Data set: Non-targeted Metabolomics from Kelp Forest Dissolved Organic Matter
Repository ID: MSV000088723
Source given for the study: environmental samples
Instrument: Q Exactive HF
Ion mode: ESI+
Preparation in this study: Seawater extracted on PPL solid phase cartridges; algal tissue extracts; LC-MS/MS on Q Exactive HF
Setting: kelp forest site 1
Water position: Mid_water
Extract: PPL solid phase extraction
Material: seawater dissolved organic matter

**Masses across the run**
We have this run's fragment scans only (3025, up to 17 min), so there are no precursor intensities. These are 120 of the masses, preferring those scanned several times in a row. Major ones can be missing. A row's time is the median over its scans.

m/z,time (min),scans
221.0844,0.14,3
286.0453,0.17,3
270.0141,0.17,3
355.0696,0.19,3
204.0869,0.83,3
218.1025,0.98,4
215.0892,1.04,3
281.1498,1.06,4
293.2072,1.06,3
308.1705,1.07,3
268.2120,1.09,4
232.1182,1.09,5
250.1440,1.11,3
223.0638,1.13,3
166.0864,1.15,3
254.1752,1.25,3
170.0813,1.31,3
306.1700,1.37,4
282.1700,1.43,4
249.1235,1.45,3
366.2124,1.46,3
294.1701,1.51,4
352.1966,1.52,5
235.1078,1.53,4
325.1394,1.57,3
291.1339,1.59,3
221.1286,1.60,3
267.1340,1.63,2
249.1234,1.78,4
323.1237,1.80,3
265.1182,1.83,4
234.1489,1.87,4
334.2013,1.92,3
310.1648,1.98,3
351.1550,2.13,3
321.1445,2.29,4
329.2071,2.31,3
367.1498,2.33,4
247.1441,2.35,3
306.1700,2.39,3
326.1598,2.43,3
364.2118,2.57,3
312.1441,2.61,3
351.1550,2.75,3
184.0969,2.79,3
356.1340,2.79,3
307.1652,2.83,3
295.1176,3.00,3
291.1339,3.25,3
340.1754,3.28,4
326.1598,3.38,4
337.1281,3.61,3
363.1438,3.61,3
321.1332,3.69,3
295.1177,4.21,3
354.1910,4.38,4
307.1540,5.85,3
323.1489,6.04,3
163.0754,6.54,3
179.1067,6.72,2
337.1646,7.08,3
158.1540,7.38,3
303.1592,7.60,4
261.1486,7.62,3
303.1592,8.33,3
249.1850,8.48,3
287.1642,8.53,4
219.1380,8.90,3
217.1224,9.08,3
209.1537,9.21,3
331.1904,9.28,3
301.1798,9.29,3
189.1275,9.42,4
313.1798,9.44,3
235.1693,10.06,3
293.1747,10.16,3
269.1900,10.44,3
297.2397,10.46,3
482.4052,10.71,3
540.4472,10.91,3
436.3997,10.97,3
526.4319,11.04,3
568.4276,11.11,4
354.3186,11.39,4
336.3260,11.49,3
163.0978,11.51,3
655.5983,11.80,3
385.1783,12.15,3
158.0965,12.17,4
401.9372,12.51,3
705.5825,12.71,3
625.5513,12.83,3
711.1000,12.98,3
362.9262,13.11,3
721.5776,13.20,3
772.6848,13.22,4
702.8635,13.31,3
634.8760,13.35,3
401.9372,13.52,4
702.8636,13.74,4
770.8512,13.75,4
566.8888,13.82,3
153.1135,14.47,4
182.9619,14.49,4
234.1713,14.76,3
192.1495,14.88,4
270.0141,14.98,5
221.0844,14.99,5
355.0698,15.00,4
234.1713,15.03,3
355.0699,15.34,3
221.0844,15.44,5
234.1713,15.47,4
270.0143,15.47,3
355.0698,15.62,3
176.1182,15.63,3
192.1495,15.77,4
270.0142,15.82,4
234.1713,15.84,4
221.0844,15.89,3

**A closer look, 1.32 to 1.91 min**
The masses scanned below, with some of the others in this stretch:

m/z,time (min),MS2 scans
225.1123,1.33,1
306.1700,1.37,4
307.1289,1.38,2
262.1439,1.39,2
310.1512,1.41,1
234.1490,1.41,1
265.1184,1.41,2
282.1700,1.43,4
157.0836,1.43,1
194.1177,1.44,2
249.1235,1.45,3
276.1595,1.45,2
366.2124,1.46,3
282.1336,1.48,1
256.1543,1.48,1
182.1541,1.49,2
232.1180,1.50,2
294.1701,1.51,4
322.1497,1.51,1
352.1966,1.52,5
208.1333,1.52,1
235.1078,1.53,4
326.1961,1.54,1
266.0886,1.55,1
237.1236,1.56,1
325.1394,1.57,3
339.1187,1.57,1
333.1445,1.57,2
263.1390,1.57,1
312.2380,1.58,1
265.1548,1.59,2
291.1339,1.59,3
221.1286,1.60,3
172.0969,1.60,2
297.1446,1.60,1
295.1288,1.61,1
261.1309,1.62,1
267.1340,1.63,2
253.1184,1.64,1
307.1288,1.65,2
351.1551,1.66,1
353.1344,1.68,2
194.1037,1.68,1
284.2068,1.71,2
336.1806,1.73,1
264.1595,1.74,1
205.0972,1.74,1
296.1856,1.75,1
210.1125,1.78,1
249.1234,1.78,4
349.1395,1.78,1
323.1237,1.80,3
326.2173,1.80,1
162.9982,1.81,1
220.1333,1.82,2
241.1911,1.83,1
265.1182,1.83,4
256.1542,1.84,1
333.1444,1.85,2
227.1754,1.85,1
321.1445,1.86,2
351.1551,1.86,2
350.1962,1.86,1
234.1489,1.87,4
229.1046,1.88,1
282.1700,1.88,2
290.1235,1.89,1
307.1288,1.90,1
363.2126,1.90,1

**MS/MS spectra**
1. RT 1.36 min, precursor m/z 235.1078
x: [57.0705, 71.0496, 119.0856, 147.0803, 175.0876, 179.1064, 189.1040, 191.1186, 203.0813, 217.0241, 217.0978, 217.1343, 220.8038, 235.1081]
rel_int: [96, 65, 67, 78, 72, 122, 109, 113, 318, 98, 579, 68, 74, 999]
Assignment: Ion formula C12H15N2O3+; adduct and structure open. (p = 1.00).
Assigned peaks: 235.1081 = C12H15N2O3+ precursor; 217.0978 = C12H13N2O2+ loss of H2O; 203.0813 = C11H11N2O2+ loss of CH4O; 191.1186 = C11H15N2O+ loss of CO2; 179.1064 = C11H15O2+ loss of CN2O; 175.0876 = C10H11N2O+ loss of C2H4O2; 147.0803 = C10H11O+ loss of C2H4N2O2; 119.0856 = C9H11+; 71.0496 = C4H7O+; 57.0705 = C4H9+

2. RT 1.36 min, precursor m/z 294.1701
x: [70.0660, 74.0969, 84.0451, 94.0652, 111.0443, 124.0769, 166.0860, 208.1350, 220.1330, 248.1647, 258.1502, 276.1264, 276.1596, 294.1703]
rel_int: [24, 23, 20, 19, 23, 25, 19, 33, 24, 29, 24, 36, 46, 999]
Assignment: Ion formula C16H24NO4+; adduct and structure open. (p = 0.98).
Assigned peaks: 294.1703 = C16H24NO4+ precursor; 276.1596 = C16H22NO3+ loss of H2O; 258.1502 = C16H20NO2+ loss of 2 H2O; 248.1647 = C15H22NO2+ loss of CH2O2; 220.1330 = C13H18NO2+ loss of C3H6O2; 166.0860 = C9H12NO2+; 124.0769 = C7H10NO+; 111.0443 = C6H7O2+; 94.0652 = C6H8N+; 84.0451 = C4H6NO+; 74.0969 = C4H12N+; 70.0660 = C4H8N+

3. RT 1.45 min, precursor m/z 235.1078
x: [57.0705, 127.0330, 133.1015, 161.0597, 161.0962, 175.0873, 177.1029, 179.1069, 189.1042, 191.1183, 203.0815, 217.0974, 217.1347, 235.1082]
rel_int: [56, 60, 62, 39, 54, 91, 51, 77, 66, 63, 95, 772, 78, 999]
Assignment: Ion formula C12H15N2O3+; adduct and structure open. (p = 1.00).
Assigned peaks: 235.1082 = C12H15N2O3+ precursor; 217.0974 = C12H13N2O2+ loss of H2O; 203.0815 = C11H11N2O2+ loss of CH4O; 191.1183 = C11H15N2O+ loss of CO2; 179.1069 = C11H15O2+ loss of CN2O; 177.1029 = C10H13N2O+ loss of C2H2O2; 175.0873 = C10H11N2O+ loss of C2H4O2; 161.0962 = C11H13O+ loss of CH2N2O2; 161.0597 = C10H9O2+ loss of C2H6N2O; 133.1015 = C10H13+; 57.0705 = C4H9+

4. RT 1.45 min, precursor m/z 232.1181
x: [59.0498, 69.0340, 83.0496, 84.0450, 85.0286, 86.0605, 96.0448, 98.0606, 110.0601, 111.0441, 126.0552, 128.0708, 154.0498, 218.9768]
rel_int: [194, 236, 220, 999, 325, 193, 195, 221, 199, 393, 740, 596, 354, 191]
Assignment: Ion formula C10H18NO5+; adduct and structure open. (p = 0.99).
Assigned peaks: 154.0498 = C7H8NO3+; 128.0708 = C6H10NO2+; 126.0552 = C6H8NO2+; 111.0441 = C6H7O2+; 110.0601 = C6H8NO+; 98.0606 = C5H8NO+; 96.0448 = C5H6NO+; 86.0605 = C4H8NO+; 85.0286 = C4H5O2+; 84.0450 = C4H6NO+; 83.0496 = C5H7O+; 69.0340 = C4H5O+; 59.0498 = C3H7O+

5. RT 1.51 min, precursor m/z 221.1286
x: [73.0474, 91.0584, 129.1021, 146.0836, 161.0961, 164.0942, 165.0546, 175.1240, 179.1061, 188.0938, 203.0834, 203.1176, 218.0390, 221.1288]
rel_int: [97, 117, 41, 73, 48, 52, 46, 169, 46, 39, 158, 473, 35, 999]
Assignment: Ion formula C12H17N2O2+; adduct and structure open. (p = 1.00).
Assigned peaks: 221.1288 = C12H17N2O2+ precursor; 203.1176 = C12H15N2O+ loss of H2O; 175.1240 = C11H15N2+ loss of CH2O2; 164.0942 = C9H12N2O+•; 161.0961 = C11H13O+ loss of CH4N2O; 146.0836 = C9H10N2+•; 129.1021 = C6H13N2O+ loss of C6H4O

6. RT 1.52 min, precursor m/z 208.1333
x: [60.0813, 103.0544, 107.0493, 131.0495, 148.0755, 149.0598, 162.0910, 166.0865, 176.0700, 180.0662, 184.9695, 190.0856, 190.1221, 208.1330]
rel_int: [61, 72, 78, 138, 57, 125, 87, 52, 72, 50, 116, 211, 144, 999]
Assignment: Ion formula C12H18NO2+; adduct and structure open. (p = 0.99).
Assigned peaks: 208.1330 = C12H18NO2+ precursor; 166.0865 = C9H12NO2+ loss of C3H6; 162.0910 = C10H12NO+ loss of C2H6O; 149.0598 = C9H9O2+ loss of C3H9N; 148.0755 = C9H10NO+ loss of C3H8O; 131.0495 = C9H7O+; 107.0493 = C7H7O+; 103.0544 = C8H7+; 60.0813 = C3H10N+

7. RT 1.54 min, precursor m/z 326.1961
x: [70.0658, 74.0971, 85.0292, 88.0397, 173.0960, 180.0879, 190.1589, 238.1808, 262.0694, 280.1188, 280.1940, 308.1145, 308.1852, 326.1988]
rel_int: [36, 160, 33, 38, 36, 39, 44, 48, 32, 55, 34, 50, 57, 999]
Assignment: Best ion formula, uncertain: C17H28NO5+. (p = 0.69).
Structure candidates for C17H27NO5 [M+H]+, most likely first: CC(O)c1ccc2c(c1)OCCOCCN(C)CCOCCO2: 0.17; CC(O)c1cccc2c1OCCOCCN(C)CCOCCO2: 0.08; Awajanomycin, CCCCCCCC(O)C=CC1C2OC(=O)C1(O)C(=O)NC2C: 0.04; not listed: 0.71
Assigned peaks: 326.1988 = C17H28NO5+ precursor; 238.1808 = C14H24NO2+ loss of C3H4O3; 190.1589 = C13H20N+; 180.0879 = C6H14NO5+; 173.0960 = C12H13O+; 88.0397 = C3H6NO2+; 85.0292 = C4H5O2+; 74.0971 = C4H12N+; 70.0658 = C4H8N+

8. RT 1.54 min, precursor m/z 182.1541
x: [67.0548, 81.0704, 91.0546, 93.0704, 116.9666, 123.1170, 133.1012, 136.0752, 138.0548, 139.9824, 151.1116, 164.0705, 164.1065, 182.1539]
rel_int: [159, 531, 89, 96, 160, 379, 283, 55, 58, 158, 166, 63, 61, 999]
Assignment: Ion formula C11H20NO+; adduct and structure open. (p = 1.00).
Assigned peaks: 182.1539 = C11H20NO+ precursor; 151.1116 = C10H15O+ loss of CH5N; 133.1012 = C10H13+; 123.1170 = C9H15+ loss of C2H5NO; 93.0704 = C7H9+ loss of C4H11NO; 91.0546 = C7H7+; 81.0704 = C6H9+; 67.0548 = C5H7+

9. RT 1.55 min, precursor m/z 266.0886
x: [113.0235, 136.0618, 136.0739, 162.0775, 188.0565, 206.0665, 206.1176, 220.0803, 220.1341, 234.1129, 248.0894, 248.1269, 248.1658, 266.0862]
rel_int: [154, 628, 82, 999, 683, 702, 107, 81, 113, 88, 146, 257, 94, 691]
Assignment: C10H12N5O4+; most likely C10H11N5O4 as [M+H]+. No structure assigned. (p = 0.87).
Assigned peaks: 266.0862 = C10H12N5O4+ precursor; 188.0565 = C8H6N5O+ loss of C2H6O3; 136.0618 = C5H6N5+; 113.0235 = C5H5O3+

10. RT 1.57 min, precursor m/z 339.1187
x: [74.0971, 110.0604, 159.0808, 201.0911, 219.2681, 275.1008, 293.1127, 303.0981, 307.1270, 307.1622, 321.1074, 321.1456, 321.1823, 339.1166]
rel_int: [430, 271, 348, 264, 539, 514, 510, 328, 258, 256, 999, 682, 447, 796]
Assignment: Best ion formula, uncertain: C15H19N2O7+.

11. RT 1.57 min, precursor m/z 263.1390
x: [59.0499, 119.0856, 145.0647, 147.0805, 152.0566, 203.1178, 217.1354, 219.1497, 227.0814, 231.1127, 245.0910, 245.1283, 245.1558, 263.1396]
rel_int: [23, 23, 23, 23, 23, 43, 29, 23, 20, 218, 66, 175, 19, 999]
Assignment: C14H19N2O3+; most likely C14H18N2O3 as [M+H]+. No structure assigned. (p = 0.82).
Assigned peaks: 263.1396 = C14H19N2O3+ precursor; 245.1283 = C14H17N2O2+ loss of H2O; 231.1127 = C13H15N2O2+ loss of CH4O; 219.1497 = C13H19N2O+ loss of CO2; 203.1178 = C12H15N2O+ loss of C2H4O2; 147.0805 = C10H11O+; 145.0647 = C10H9O+; 119.0856 = C9H11+; 59.0499 = C3H7O+

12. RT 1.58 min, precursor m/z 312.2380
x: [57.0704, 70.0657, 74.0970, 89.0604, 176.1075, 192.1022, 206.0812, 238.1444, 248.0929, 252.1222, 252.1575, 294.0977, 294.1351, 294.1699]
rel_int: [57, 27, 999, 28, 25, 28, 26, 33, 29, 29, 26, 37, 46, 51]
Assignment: Fragments with one fitting formula: 74.0970 C4H12N+, 57.0704 C4H9+.

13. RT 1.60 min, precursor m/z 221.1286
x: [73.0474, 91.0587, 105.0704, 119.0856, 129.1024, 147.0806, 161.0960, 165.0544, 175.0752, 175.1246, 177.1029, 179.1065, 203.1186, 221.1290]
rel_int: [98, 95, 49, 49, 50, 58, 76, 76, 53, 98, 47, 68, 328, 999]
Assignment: Best ion formula, uncertain: C12H17N2O2+. (p = 0.82).
Assigned peaks: 221.1290 = C12H17N2O2+ precursor; 203.1186 = C12H15N2O+ loss of H2O; 179.1065 = C11H15O2+ loss of CH2N2; 177.1029 = C10H13N2O+ loss of C2H4O; 175.0752 = C11H11O2+ loss of CH6N2; 161.0960 = C11H13O+ loss of CH4N2O; 147.0806 = C10H11O+ loss of C2H6N2O; 129.1024 = C6H13N2O+ loss of C6H4O; 119.0856 = C9H11+; 105.0704 = C8H9+

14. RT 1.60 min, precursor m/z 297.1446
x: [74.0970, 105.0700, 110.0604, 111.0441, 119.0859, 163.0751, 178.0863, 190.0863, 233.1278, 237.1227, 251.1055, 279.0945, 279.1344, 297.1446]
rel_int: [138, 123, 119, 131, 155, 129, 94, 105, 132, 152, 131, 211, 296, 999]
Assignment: Best ion formula, uncertain: C14H21N2O5+. (p = 0.57).
Assigned peaks: 297.1446 = C14H21N2O5+ precursor; 279.1344 = C14H19N2O4+ loss of H2O; 190.0863 = C11H12NO2+; 178.0863 = C10H12NO2+; 163.0751 = C10H11O2+; 119.0859 = C9H11+; 111.0441 = C6H7O2+; 110.0604 = C6H8NO+; 105.0700 = C8H9+; 74.0970 = C4H12N+

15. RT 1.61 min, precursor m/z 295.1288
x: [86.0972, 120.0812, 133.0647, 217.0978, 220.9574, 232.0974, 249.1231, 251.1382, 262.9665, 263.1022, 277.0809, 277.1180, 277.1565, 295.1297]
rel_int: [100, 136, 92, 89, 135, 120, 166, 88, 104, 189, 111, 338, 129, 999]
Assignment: C14H19N2O5+; most likely C14H18N2O5 as [M+H]+. No structure assigned. (p = 0.89).
Assigned peaks: 295.1297 = C14H19N2O5+ precursor; 277.1180 = C14H17N2O4+ loss of H2O; 249.1231 = C13H17N2O3+ loss of CH2O2; 232.0974 = C13H14NO3+ loss of CH5NO2; 217.0978 = C12H13N2O2+ loss of C2H6O3; 133.0647 = C9H9O+; 120.0812 = C8H10N+; 86.0972 = C5H12N+

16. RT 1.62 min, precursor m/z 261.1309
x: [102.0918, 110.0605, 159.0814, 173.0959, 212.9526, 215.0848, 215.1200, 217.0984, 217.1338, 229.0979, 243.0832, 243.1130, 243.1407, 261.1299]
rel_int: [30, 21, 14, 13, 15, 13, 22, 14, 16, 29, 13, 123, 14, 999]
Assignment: Fragments with one fitting formula: 110.0605 C6H8NO+, 102.0918 C5H12NO+.

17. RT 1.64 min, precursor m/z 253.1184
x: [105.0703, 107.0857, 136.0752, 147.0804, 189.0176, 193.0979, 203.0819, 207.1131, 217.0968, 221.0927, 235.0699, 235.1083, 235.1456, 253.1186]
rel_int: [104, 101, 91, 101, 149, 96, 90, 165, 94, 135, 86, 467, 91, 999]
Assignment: C12H17N2O4+; most likely C12H16N2O4 as [M+H]+. No structure assigned. (p = 0.70).
Structure candidates for C12H16N2O4 [M+H]+, most likely first: CN1C(=O)NC(=O)C(C)(C2=CC(O)CCC2)C1=O: 0.15; Epoxy-hexobarbital, CN1C(=O)NC(=O)C(C)(C23CCCCC2O3)C1=O: 0.14; CCC1(C2=CC(O)CCC2)C(=O)NC(=O)NC1=O: 0.05; 4-[2-(2,6-dioxopiperidin-4-yl)ethyl]piperidine-2,6-dione, O=C1CC(CCC2CC(=O)NC(=O)C2)CC(=O)N1: 0.05; 3-ethyl-2,5-pyrazinedipropanoic acid, CCc1nc(CCC(=O)O)cnc1CCC(=O)O: 0.04; not listed: 0.57
Assigned peaks: 253.1186 = C12H17N2O4+ precursor; 235.1083 = C12H15N2O3+ loss of H2O; 221.0927 = C11H13N2O3+ loss of CH4O; 217.0968 = C12H13N2O2+ loss of 2 H2O; 207.1131 = C11H15N2O2+ loss of CH2O2; 203.0819 = C11H11N2O2+; 193.0979 = C10H13N2O2+ loss of C2H4O2; 147.0804 = C10H11O+; 136.0752 = C8H10NO+; 107.0857 = C8H11+; 105.0703 = C8H9+

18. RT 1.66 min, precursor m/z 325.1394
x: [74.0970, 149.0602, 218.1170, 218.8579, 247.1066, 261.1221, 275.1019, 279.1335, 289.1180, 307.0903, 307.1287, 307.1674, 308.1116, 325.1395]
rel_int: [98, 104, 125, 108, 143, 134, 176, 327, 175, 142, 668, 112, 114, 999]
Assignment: Ion formula C15H21N2O6+; adduct and structure open. A better scan would help confirm this. (p = 0.94).
Assigned peaks: 325.1395 = C15H21N2O6+ precursor; 307.1287 = C15H19N2O5+ loss of H2O; 149.0602 = C9H9O2+; 74.0970 = C4H12N+

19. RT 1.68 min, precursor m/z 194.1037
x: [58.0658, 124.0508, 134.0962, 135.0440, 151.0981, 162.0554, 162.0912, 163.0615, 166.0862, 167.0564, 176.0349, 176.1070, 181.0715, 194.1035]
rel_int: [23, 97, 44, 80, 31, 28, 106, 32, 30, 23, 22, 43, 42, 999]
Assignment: C8H12N5O+; most likely C8H11N5O as [M+H]+. No structure assigned.

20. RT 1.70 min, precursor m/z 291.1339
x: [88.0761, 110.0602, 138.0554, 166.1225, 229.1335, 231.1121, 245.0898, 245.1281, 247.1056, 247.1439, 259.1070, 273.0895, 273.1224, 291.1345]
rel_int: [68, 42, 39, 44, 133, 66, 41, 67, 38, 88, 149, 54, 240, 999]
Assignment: Ion formula C15H19N2O4+; adduct and structure open. (p = 0.99).
Assigned peaks: 291.1345 = C15H19N2O4+ precursor; 247.1439 = C14H19N2O2+ loss of CO2; 229.1335 = C14H17N2O+ loss of CH2O3; 166.1225 = C10H16NO+; 138.0554 = C7H8NO2+; 110.0602 = C6H8NO+; 88.0761 = C4H10NO+

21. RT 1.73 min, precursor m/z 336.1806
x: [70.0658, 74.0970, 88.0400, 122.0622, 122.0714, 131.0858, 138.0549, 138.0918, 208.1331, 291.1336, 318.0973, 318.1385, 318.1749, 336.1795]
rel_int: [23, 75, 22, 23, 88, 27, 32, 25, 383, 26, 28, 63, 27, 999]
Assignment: Best ion formula, uncertain: C18H26NO5+. (p = 0.65).
Assigned peaks: 336.1795 = C18H26NO5+ precursor; 208.1331 = C12H18NO2+; 138.0918 = C8H12NO+; 138.0549 = C7H8NO2+; 131.0858 = C10H11+; 88.0400 = C3H6NO2+; 74.0970 = C4H12N+; 70.0658 = C4H8N+

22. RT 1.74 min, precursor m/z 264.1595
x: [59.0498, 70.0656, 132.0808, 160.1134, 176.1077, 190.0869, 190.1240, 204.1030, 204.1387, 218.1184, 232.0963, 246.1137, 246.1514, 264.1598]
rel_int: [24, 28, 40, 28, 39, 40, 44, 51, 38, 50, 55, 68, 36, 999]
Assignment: C15H22NO3+; most likely C15H21NO3 as [M+H]+. No structure assigned. (p = 0.90).
Assigned peaks: 264.1598 = C15H22NO3+ precursor; 218.1184 = C13H16NO2+ loss of C2H6O; 204.1387 = C13H18NO+ loss of C2H4O2; 204.1030 = C12H14NO2+ loss of C3H8O; 190.1240 = C12H16NO+ loss of C3H6O2; 190.0869 = C11H12NO2+ loss of C4H10O; 176.1077 = C11H14NO+ loss of C4H8O2; 160.1134 = C11H14N+; 132.0808 = C9H10N+; 70.0656 = C4H8N+; 59.0498 = C3H7O+

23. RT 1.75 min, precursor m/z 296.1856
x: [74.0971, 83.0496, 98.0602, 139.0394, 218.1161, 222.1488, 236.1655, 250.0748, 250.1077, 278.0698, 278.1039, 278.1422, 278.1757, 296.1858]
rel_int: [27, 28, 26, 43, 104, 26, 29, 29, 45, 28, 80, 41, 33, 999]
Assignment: C16H26NO4+; most likely C16H25NO4 as [M+H]+. No structure assigned. (p = 0.77).
Assigned peaks: 296.1858 = C16H26NO4+ precursor; 278.1757 = C16H24NO3+ loss of H2O; 236.1655 = C14H22NO2+ loss of C2H4O2; 222.1488 = C13H20NO2+ loss of C3H6O2; 139.0394 = C7H7O3+; 98.0602 = C5H8NO+; 83.0496 = C5H7O+; 74.0971 = C4H12N+

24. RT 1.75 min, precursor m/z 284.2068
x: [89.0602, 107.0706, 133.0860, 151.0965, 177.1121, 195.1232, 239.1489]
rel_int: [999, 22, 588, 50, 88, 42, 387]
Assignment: [M+NH4]+ of C12H26O6; best candidate, uncertain: 3,6,9,12,15-Pentaoxaheptadecan-1-ol, CCOCCOCCOCCOCCOCCO. (p = 0.55).
Structure candidates for C12H26O6 [M+NH4]+, most likely first: 3,6,9,12,15-Pentaoxaheptadecan-1-ol, CCOCCOCCOCCOCCOCCO: 0.55; not listed: 0.45
Assigned peaks: 239.1489 = C10H23O6+ loss of C2H7N; 195.1232 = C8H19O5+ loss of C4H11NO; 151.0965 = C6H15O4+; 133.0860 = C6H13O3+; 89.0602 = C4H9O2+

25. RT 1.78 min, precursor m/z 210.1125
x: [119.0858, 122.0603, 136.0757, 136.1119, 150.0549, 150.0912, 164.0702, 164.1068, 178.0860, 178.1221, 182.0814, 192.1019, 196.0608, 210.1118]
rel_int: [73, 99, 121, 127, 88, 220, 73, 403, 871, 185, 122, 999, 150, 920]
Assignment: C11H16NO3+; most likely C11H15NO3 as [M+H]+. No structure assigned. (p = 0.88).
Assigned peaks: 210.1118 = C11H16NO3+ precursor; 192.1019 = C11H14NO2+ loss of H2O; 182.0814 = C9H12NO3+ loss of C2H4; 178.0860 = C10H12NO2+ loss of CH4O; 164.1068 = C10H14NO+ loss of CH2O2; 164.0702 = C9H10NO2+ loss of C2H6O; 150.0912 = C9H12NO+ loss of C2H4O2; 150.0549 = C8H8NO2+ loss of C3H8O; 136.1119 = C9H14N+ loss of C2H2O3; 136.0757 = C8H10NO+ loss of C3H6O2; 122.0603 = C7H8NO+ loss of C4H8O2; 119.0858 = C9H11+ loss of C2H5NO3

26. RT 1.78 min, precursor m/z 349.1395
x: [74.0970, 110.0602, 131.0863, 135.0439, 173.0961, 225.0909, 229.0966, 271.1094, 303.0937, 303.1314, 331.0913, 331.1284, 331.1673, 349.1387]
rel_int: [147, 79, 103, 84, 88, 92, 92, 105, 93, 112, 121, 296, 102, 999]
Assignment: Best ion formula, uncertain: C17H21N2O6+. (p = 0.79).
Assigned peaks: 349.1387 = C17H21N2O6+ precursor; 225.0909 = C15H13O2+; 173.0961 = C12H13O+; 135.0439 = C8H7O2+; 131.0863 = C10H11+; 110.0602 = C6H8NO+; 74.0970 = C4H12N+

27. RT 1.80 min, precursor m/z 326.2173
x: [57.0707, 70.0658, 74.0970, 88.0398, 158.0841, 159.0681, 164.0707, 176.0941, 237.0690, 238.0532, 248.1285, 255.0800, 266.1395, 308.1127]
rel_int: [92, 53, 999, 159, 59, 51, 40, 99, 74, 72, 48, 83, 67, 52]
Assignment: Fragments with one fitting formula: 88.0398 C3H6NO2+, 74.0970 C4H12N+, 70.0658 C4H8N+. Tentative formulas, best first: C14H32NO7+, score 0.39.

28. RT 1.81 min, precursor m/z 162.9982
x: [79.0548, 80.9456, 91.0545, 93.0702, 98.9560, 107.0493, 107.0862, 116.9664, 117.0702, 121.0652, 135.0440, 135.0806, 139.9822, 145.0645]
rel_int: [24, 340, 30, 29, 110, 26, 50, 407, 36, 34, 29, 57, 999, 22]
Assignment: Reads as inorganic or metal-containing ion. (p = 0.80)

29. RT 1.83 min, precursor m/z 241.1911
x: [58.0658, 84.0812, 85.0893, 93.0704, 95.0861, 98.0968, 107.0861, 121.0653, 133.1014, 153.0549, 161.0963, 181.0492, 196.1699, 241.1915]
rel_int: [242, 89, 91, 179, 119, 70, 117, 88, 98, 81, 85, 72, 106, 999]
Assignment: Best ion formula, uncertain: C13H25N2O2+. This ion alone may not settle the call. (p = 0.70).
Assigned peaks: 241.1915 = C13H25N2O2+ precursor; 196.1699 = C12H22NO+ loss of CH3NO; 133.1014 = C10H13+; 121.0653 = C8H9O+; 107.0861 = C8H11+; 98.0968 = C6H12N+; 95.0861 = C7H11+; 93.0704 = C7H9+; 84.0812 = C5H10N+; 58.0658 = C3H8N+

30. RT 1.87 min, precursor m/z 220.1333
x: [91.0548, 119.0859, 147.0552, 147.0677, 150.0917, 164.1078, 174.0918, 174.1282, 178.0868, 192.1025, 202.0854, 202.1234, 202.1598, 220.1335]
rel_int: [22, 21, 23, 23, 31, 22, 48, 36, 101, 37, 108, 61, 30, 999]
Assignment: Ion formula C13H18NO2+; adduct and structure open. (p = 0.96).
Assigned peaks: 220.1335 = C13H18NO2+ precursor; 202.1234 = C13H16NO+ loss of H2O; 192.1025 = C11H14NO2+ loss of C2H4; 178.0868 = C10H12NO2+ loss of C3H6; 174.1282 = C12H16N+ loss of CH2O2; 174.0918 = C11H12NO+ loss of C2H6O; 164.1078 = C10H14NO+ loss of C3H4O; 150.0917 = C9H12NO+ loss of C4H6O; 147.0677 = C9H9NO+•; 119.0859 = C9H11+; 91.0548 = C7H7+

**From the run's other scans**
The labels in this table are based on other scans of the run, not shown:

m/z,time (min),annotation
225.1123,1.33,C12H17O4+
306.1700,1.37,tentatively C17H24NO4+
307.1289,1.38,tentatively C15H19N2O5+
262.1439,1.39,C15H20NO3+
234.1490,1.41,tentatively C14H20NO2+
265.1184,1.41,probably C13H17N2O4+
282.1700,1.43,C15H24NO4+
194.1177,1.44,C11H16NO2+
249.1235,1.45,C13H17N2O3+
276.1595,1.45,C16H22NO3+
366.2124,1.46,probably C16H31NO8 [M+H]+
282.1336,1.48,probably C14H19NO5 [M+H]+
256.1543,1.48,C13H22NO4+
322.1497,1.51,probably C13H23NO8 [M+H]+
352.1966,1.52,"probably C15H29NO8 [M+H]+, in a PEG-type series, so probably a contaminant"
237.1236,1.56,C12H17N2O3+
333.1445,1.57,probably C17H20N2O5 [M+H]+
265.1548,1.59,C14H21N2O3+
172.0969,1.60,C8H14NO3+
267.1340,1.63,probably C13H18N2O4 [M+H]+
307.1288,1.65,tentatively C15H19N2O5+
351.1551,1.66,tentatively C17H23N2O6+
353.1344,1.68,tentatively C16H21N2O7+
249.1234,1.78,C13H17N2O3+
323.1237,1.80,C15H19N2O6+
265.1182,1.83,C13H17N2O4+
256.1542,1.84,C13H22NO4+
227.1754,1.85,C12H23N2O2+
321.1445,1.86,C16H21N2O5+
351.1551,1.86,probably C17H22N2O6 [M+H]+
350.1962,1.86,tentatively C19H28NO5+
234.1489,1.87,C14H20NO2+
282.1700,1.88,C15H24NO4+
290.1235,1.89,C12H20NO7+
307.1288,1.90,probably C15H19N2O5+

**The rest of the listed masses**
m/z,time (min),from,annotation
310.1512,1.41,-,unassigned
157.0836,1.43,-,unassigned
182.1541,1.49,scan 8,C11H20NO+
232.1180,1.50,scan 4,C10H18NO5+
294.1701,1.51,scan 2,C16H24NO4+
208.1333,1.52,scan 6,C12H18NO2+
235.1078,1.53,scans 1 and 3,C12H15N2O3+
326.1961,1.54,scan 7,tentatively C17H28NO5+
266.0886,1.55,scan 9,probably C10H11N5O4 [M+H]+
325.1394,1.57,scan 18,probably C15H21N2O6+
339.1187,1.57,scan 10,tentatively C15H19N2O7+
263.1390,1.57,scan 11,probably C14H18N2O3 [M+H]+
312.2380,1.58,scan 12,unassigned
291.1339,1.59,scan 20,C15H19N2O4+
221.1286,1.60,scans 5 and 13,C12H17N2O2+
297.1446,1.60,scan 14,tentatively C14H21N2O5+
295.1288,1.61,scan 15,probably C14H18N2O5 [M+H]+
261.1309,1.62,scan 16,unassigned
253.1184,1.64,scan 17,probably C12H16N2O4 [M+H]+
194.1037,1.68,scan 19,probably C8H11N5O [M+H]+
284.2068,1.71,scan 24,"tentatively 3,6,9,12,15-Pentaoxaheptadecan-1-ol, C12H26O6 [M+NH4]+, usually a lab contaminant"
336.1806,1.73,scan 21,tentatively C18H26NO5+
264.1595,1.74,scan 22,probably C15H21NO3 [M+H]+
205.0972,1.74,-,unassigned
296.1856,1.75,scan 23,probably C16H25NO4 [M+H]+
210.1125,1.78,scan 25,probably C11H15NO3 [M+H]+
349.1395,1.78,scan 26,tentatively C17H21N2O6+
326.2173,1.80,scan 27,unassigned
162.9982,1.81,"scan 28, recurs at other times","probably an inorganic or metal-containing ion (perhaps background, or a peak's tail)"
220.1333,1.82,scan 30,C13H18NO2+
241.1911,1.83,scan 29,tentatively C13H25N2O2+
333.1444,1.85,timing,probably [M+H-H2O]+ of the molecule that gives 351.1551 (C17H22N2O6)
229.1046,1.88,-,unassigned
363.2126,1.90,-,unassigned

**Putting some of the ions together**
- At 1.86 min, 2 masses probably come from one molecule, C17H22N2O6: 351.1551 [M+H]+ and 333.1444 [M+H-H2O]+.